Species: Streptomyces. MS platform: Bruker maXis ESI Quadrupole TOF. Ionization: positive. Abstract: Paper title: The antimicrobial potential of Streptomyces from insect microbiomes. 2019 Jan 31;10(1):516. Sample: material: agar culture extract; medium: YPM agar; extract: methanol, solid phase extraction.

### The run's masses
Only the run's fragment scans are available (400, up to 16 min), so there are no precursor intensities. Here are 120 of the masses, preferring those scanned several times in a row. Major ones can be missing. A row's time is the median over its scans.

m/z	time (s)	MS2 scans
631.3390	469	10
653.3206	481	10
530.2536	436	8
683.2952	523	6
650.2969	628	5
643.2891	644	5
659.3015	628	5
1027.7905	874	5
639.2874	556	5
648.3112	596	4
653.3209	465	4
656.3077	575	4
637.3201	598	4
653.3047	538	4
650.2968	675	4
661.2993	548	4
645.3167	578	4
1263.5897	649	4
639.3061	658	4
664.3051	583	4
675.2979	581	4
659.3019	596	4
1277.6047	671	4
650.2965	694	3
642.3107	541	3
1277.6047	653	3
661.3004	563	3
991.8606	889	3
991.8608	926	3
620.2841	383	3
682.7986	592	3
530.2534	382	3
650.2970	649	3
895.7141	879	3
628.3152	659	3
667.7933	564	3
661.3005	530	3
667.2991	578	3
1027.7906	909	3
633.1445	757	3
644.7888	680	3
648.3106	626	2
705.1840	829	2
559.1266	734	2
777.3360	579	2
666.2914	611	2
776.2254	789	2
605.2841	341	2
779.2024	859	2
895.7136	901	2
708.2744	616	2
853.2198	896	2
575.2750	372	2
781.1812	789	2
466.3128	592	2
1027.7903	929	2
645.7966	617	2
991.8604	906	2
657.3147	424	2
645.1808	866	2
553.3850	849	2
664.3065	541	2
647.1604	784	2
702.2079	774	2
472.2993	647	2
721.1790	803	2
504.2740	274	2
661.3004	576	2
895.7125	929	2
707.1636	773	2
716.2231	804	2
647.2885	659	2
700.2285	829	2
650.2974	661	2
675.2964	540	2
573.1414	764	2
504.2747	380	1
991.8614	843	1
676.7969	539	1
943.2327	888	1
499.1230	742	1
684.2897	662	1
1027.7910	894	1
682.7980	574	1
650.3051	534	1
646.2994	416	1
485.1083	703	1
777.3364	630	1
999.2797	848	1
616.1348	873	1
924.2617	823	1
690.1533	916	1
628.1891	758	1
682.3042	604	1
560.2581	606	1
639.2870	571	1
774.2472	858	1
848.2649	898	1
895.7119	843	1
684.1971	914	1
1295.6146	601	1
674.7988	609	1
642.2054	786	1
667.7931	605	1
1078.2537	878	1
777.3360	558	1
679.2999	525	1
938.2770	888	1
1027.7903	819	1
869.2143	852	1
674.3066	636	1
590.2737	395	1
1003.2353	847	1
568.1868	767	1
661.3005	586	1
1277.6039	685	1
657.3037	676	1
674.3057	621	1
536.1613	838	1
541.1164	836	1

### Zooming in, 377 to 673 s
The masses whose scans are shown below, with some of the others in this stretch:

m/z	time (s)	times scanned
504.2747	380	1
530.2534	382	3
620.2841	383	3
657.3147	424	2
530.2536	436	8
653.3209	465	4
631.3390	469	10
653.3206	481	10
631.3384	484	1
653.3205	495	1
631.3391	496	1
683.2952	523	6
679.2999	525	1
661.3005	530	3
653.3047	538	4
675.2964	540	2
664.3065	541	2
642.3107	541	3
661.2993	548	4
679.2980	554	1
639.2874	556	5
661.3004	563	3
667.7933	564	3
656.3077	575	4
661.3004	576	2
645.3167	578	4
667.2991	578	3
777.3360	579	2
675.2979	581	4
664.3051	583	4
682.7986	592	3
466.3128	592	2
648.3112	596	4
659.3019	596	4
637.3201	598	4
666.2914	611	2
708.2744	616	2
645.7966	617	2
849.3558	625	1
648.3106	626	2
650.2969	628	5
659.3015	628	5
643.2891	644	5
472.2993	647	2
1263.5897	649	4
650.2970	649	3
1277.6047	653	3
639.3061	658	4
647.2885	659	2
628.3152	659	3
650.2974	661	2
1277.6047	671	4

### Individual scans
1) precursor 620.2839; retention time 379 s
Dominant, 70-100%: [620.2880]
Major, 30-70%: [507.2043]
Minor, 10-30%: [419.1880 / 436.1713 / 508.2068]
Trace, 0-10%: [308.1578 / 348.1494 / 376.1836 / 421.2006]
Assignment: Tentative formulas, best first: C35H42NO9+, score 0.13.

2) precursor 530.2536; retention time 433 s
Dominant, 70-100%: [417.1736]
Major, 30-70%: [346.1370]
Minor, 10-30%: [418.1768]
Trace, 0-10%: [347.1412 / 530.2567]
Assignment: Tentative formulas, best first: C25H40NO11+, score 0.10.

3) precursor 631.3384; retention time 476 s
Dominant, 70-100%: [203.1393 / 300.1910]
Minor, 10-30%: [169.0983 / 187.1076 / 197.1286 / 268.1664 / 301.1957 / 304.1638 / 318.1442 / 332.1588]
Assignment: [M+H]+ of C31H46N6O8; a weak lead is Cc1ccc(C(=O)NC2C(=O)NC(C(C)C)C(=O)N3CCCC3C(=O)N(C)CC(=O)N(C)C(C(C)C)C(=O)OC2C)c(N)c1O or something close to it. Likely class: Peptidomimetics.
Peak formulas, by exact mass:
  268.1664: C13H22N3O3+
  203.1393: C9H19N2O3+
  197.1286: C10H17N2O2+
  187.1076: C8H15N2O3+
  169.0983: C8H13N2O2+

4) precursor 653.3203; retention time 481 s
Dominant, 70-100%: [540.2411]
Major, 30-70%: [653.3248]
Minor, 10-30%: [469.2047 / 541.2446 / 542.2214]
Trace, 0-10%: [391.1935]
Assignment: Ion C31H46N6NaO8+, likely [M+Na]+ of C31H46N6O8; structure open. Another ion of the same compound would help confirm this.

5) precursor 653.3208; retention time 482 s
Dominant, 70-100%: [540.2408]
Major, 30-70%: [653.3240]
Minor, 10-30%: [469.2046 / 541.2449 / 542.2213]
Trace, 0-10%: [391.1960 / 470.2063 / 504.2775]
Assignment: Ion C31H46N6NaO8+, likely [M+Na]+ of C31H46N6O8; structure open. Another ion of the same compound would help confirm this.

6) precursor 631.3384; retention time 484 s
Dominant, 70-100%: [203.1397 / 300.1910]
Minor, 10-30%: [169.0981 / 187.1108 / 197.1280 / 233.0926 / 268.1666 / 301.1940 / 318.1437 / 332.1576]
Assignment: Comes out with scan 4, and the two masses fit one molecule, C31H46N6O8, as [M+Na]+ there and [M+H]+ here. [M+H]+ of C31H46N6O8; a weak lead is Cc1ccc(C(=O)NC2C(=O)NC(C(C)C)C(=O)N3CCCC3C(=O)N(C)CC(=O)N(C)C(C(C)C)C(=O)OC2C)c(N)c1O or something close to it. Likely class: Peptidomimetics.
Peak formulas, by exact mass:
  268.1666: C13H22N3O3+
  233.0926: C12H13N2O3+
  203.1397: C9H19N2O3+
  197.1280: C10H17N2O2+
  169.0981: C8H13N2O2+

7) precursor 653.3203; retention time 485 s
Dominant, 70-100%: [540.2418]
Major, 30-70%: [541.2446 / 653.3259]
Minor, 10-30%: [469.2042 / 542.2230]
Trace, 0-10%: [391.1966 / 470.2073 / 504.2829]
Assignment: Comes out with scan 6, and the two masses fit one molecule, C31H46N6O8, as [M+H]+ there and [M+Na]+ here. [M+Na]+ of C31H46N6O8; a weak lead is Cc1ccc(C(=O)NC2C(=O)NC(C(C)C)C(=O)N3CCCC3C(=O)N(C)CC(=O)N(C)C(C(C)C)C(=O)OC2C)c(N)c1O or something close to it. Another ion of the same compound would help confirm this.

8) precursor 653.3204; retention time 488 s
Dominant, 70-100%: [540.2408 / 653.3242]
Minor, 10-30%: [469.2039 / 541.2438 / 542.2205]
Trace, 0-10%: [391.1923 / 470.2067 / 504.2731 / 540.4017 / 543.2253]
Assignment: Elutes with scan 6, and together they fit one molecule, C31H46N6O8, as [M+H]+ there and [M+Na]+ here. The ion is then C31H46N6NaO8+.

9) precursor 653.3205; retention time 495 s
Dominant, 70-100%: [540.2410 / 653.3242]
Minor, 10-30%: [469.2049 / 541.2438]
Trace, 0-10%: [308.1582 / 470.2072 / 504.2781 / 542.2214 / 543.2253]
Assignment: [M+Na]+ of C31H46N6O8; a weak lead is Cc1ccc(C(=O)NC2C(=O)NC(C(C)C)C(=O)N3CCCC3C(=O)N(C)CC(=O)N(C)C(C(C)C)C(=O)OC2C)c(N)c1O or something close to it. Another ion of the same compound would help confirm this.

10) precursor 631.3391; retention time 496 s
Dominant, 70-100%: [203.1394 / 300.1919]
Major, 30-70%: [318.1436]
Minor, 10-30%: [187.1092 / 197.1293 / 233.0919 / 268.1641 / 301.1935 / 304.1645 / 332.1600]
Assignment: Comes out with scan 9, and the two masses fit one molecule, C31H46N6O8, as [M+Na]+ there and [M+H]+ here. [M+H]+ of C31H46N6O8; a weak lead is Cc1ccc(C(=O)NC2C(=O)NC(C(C)C)C(=O)N3CCCC3C(=O)N(C)CC(=O)N(C)C(C(C)C)C(=O)OC2C)c(N)c1O or something close to it. Likely class: Peptidomimetics.
Peak formulas, by exact mass:
  233.0919: C12H13N2O3+
  203.1394: C9H19N2O3+
  197.1293: C10H17N2O2+
  187.1092: C8H15N2O3+

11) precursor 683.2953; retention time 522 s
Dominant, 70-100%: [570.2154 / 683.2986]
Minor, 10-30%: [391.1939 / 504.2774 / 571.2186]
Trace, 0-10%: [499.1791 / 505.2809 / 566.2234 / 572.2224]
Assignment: Tentative formulas, best first: C44H43O7+, score 0.12.

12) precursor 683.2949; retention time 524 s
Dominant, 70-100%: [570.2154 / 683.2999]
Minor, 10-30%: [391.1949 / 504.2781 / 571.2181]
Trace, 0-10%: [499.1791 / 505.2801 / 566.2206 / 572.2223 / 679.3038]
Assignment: Tentative formulas, best first: C44H43O7+, score 0.09.

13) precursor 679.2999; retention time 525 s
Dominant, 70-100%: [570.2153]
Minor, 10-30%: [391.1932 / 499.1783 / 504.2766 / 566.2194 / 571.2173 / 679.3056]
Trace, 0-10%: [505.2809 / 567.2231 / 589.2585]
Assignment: No annotation.

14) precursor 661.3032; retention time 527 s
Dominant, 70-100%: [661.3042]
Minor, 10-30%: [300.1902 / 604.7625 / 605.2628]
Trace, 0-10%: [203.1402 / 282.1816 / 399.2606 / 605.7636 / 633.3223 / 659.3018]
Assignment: Unassigned.

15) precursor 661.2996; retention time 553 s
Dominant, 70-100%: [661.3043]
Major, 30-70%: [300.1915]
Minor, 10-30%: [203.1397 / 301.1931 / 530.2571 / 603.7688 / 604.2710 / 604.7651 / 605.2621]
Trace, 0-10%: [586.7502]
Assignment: No confident match or formula.

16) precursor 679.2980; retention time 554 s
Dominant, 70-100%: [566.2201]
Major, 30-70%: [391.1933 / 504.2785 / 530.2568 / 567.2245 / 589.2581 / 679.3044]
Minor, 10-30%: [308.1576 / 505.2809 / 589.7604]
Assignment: Unknown.

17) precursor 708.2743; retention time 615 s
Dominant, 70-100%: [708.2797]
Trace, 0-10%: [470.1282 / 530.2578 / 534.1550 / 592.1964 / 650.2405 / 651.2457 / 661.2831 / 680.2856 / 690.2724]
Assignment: Precursor loses H2O to 690.2724, CO to 680.2856. Tentative formulas, best first: C41H42NO10+, score 0.09.

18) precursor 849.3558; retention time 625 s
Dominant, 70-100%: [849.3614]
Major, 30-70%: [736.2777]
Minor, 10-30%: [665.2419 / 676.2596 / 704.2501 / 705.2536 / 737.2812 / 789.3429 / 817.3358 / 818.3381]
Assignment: Precursor loses CH4O to 817.3358, C2H4O2 to 789.3429.

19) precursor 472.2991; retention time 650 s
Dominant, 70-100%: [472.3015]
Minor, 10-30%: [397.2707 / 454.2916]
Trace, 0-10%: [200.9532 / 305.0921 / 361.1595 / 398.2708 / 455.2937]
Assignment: Tentatively glycodeoxycholic acid, CC(CCC(=O)NCC(=O)O)C1CCC2C3CCC4CC(O)CCC4(C)C3CC(O)C12C (C26H43NO5, [M+Na]+). Likely class: Steroids and steroid derivatives.
Candidates for C26H43NO5 [M+Na]+, with the chance of each:
  0.66 glycodeoxycholic acid, CC(CCC(=O)NCC(=O)O)C1CCC2C3CCC4CC(O)CCC4(C)C3CC(O)C12C
  0.04 Glycoursodeoxycholic acid, CC(CCC(=O)NCC(=O)O)C1CCC2C3C(O)CC4CC(O)CCC4(C)C3CCC12C
  0.04 Glycohyodeoxycholic acid, CC(CCC(=O)NCC(=O)O)C1CCC2C3CC(O)C4CC(O)CCC4(C)C3CCC12C
  0.26 something else
Peak formulas, by exact mass:
  472.3015: C26H43NNaO5+ precursor
  454.2916: C26H41NNaO4+ (H2O lost)
  397.2707: C24H38NaO3+ (C2H5NO2 lost)

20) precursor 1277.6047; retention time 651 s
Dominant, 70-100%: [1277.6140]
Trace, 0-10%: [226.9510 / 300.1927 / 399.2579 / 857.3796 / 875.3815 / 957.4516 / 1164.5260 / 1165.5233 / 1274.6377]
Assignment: [M+Na]+ of C62H86N12O16; a weak lead is Actinomycin D-CD, CCC(C)C1NC(=O)C(NC(=O)c2cccc3oc4c(C)c(=O)c(N)c(C(=O)NC5C(=O)NC(C(C)C)C(=O)N6CCCC6C(=O)N(C)CC(=O)N(C)C(C(C)C)C(=O)OC5C)c-4nc23)C(C)OC(=O)C(C(C)C)N(C)C(=O)CN(C)C(=O)C2CCCN2C1=O or something close to it. A better scan would help confirm this.

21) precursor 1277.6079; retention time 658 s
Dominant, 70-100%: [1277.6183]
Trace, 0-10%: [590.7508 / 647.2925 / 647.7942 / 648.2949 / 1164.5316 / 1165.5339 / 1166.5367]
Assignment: Tentative composition C62H86N12NaO16+. A better scan would help confirm this.

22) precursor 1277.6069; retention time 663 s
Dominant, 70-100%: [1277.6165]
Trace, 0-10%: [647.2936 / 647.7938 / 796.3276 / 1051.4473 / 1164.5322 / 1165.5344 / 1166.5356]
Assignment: Likely Actinomycin D-CD, CCC(C)C1NC(=O)C(NC(=O)c2cccc3oc4c(C)c(=O)c(N)c(C(=O)NC5C(=O)NC(C(C)C)C(=O)N6CCCC6C(=O)N(C)CC(=O)N(C)C(C(C)C)C(=O)OC5C)c-4nc23)C(C)OC(=O)C(C(C)C)N(C)C(=O)CN(C)C(=O)C2CCCN2C1=O or a close isomer (C62H86N12O16, [M+Na]+). Likely class: Peptidomimetics. A better scan would help confirm this.
Candidates for C62H86N12O16 [M+Na]+, with the chance of each:
  0.13 Actinomycin D-CD, CCC(C)C1NC(=O)C(NC(=O)c2cccc3oc4c(C)c(=O)c(N)c(C(=O)NC5C(=O)NC(C(C)C)C(=O)N6CCCC6C(=O)N(C)CC(=O)N(C)C(C(C)C)C(=O)OC5C)c-4nc23)C(C)OC(=O)C(C(C)C)N(C)C(=O)CN(C)C(=O)C2CCCN2C1=O
  0.04 Actinomycin D, Cc1c2oc3c(C)ccc(C(=O)NC4C(=O)NC(C(C)C)C(=O)N5CCCC5C(=O)N(C)CC(=O)N(C)C(C(C)C)C(=O)OC4C)c3nc-2c(C(=O)NC2C(=O)NC(C(C)C)C(=O)N3CCCC3C(=O)N(C)CC(=O)N(C)C(C(C)C)C(=O)OC2C)c(N)c1=O
  0.83 something else

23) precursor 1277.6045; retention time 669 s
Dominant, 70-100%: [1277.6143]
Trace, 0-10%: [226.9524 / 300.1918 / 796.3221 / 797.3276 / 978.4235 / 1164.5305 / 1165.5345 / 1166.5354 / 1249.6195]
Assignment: [M+Na]+ of C62H86N12O16; a weak lead is Actinomycin D, Cc1c2oc3c(C)ccc(C(=O)NC4C(=O)NC(C(C)C)C(=O)N5CCCC5C(=O)N(C)CC(=O)N(C)C(C(C)C)C(=O)OC4C)c3nc-2c(C(=O)NC2C(=O)NC(C(C)C)C(=O)N3CCCC3C(=O)N(C)CC(=O)N(C)C(C(C)C)C(=O)OC2C)c(N)c1=O or something close to it. Likely class: Peptidomimetics.

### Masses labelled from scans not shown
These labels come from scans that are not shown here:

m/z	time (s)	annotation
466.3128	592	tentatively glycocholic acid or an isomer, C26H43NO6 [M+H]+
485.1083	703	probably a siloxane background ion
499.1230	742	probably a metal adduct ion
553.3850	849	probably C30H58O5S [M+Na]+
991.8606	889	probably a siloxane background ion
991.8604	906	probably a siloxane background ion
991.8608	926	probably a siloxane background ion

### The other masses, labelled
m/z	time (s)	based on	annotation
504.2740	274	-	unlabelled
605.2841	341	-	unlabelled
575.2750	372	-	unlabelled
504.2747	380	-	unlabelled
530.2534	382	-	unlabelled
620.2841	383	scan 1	unlabelled
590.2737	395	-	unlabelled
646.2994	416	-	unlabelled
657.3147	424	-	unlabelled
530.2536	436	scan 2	unlabelled
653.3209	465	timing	probably [M+Na]+ of the molecule that gives 631.3390 (C31H46N6O8)
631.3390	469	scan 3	tentatively Cc1ccc(C(=O)NC2C(=O)NC(C(C)C)C(=O)N3CCCC3C(=O)N(C)CC(=O)N(C)C(C(C)C)C(=O)OC2C)c(N)c1O or an isomer, C31H46N6O8 [M+H]+
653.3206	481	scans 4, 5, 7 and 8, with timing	probably [M+Na]+ of the molecule that gives 631.3384 (C31H46N6O8)
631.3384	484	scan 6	tentatively Cc1ccc(C(=O)NC2C(=O)NC(C(C)C)C(=O)N3CCCC3C(=O)N(C)CC(=O)N(C)C(C(C)C)C(=O)OC2C)c(N)c1O or an isomer, C31H46N6O8 [M+H]+
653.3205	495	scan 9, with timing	probably [M+Na]+ of the molecule that gives 631.3391 (C31H46N6O8)
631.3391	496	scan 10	tentatively Cc1ccc(C(=O)NC2C(=O)NC(C(C)C)C(=O)N3CCCC3C(=O)N(C)CC(=O)N(C)C(C(C)C)C(=O)OC2C)c(N)c1O or an isomer, C31H46N6O8 [M+H]+
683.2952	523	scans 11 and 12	unlabelled
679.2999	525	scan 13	unlabelled
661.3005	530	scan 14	unlabelled
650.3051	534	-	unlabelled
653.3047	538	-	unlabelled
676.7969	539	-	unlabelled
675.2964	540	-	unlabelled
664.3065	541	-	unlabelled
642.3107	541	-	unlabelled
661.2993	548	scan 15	unlabelled
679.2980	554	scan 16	unlabelled
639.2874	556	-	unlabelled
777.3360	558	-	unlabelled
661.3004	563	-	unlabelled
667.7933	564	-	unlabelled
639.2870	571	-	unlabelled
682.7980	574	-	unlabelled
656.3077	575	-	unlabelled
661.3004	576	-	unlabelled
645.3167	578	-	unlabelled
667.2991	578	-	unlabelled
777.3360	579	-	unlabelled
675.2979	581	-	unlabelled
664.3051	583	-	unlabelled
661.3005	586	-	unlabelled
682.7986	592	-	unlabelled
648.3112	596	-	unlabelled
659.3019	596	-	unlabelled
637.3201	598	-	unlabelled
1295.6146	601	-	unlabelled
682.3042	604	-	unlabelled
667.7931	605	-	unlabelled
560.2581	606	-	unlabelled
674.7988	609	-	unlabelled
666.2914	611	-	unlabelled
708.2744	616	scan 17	unlabelled
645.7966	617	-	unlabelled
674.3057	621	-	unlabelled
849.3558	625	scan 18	unlabelled
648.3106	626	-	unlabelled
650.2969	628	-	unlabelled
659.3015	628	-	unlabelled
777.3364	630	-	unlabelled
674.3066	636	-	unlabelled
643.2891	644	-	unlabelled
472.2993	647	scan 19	tentatively glycodeoxycholic acid, C26H43NO5 [M+Na]+
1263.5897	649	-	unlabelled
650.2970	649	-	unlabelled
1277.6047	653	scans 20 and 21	tentatively Actinomycin D-CD or an isomer, C62H86N12O16 [M+Na]+
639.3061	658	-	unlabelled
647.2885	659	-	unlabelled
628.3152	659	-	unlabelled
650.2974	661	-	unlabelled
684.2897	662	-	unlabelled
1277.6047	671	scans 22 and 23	likely Actinomycin D-CD or an isomer, C62H86N12O16 [M+Na]+
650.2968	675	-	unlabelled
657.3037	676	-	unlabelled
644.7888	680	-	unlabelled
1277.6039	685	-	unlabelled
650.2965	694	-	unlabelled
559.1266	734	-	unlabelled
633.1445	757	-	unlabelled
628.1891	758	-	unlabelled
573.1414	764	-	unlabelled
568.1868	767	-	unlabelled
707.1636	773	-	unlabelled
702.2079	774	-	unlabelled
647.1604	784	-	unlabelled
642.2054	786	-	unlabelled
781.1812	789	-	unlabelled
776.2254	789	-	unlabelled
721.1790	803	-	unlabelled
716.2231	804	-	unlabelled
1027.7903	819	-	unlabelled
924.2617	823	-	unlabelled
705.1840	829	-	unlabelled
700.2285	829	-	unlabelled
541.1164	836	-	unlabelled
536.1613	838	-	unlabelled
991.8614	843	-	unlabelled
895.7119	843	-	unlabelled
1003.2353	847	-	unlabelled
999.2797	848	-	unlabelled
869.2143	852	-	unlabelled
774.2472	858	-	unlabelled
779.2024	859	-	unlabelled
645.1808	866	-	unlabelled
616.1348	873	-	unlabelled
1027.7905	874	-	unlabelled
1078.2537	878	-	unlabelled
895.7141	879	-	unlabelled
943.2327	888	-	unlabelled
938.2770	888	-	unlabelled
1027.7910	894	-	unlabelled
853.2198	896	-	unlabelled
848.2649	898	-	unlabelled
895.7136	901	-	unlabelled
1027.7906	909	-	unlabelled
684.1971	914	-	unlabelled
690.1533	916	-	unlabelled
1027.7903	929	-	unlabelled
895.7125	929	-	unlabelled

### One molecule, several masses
- At 469 s, 2 masses probably come from one molecule, tentatively Cc1ccc(C(=O)NC2C(=O)NC(C(C)C)C(=O)N3CCCC3C(=O)N(C)CC(=O)N(C)C(C(C)C)C(=O)OC2C)c(N)c1O or an isomer (C31H46N6O8): 631.3390 [M+H]+ and 653.3209 [M+Na]+.
- At 484 s, 2 masses probably come from one molecule, tentatively Cc1ccc(C(=O)NC2C(=O)NC(C(C)C)C(=O)N3CCCC3C(=O)N(C)CC(=O)N(C)C(C(C)C)C(=O)OC2C)c(N)c1O or an isomer (C31H46N6O8): 631.3384 [M+H]+ and 653.3206 [M+Na]+.
- At 496 s, 2 masses probably come from one molecule, tentatively Cc1ccc(C(=O)NC2C(=O)NC(C(C)C)C(=O)N3CCCC3C(=O)N(C)CC(=O)N(C)C(C(C)C)C(=O)OC2C)c(N)c1O or an isomer (C31H46N6O8): 631.3391 [M+H]+ and 653.3205 [M+Na]+.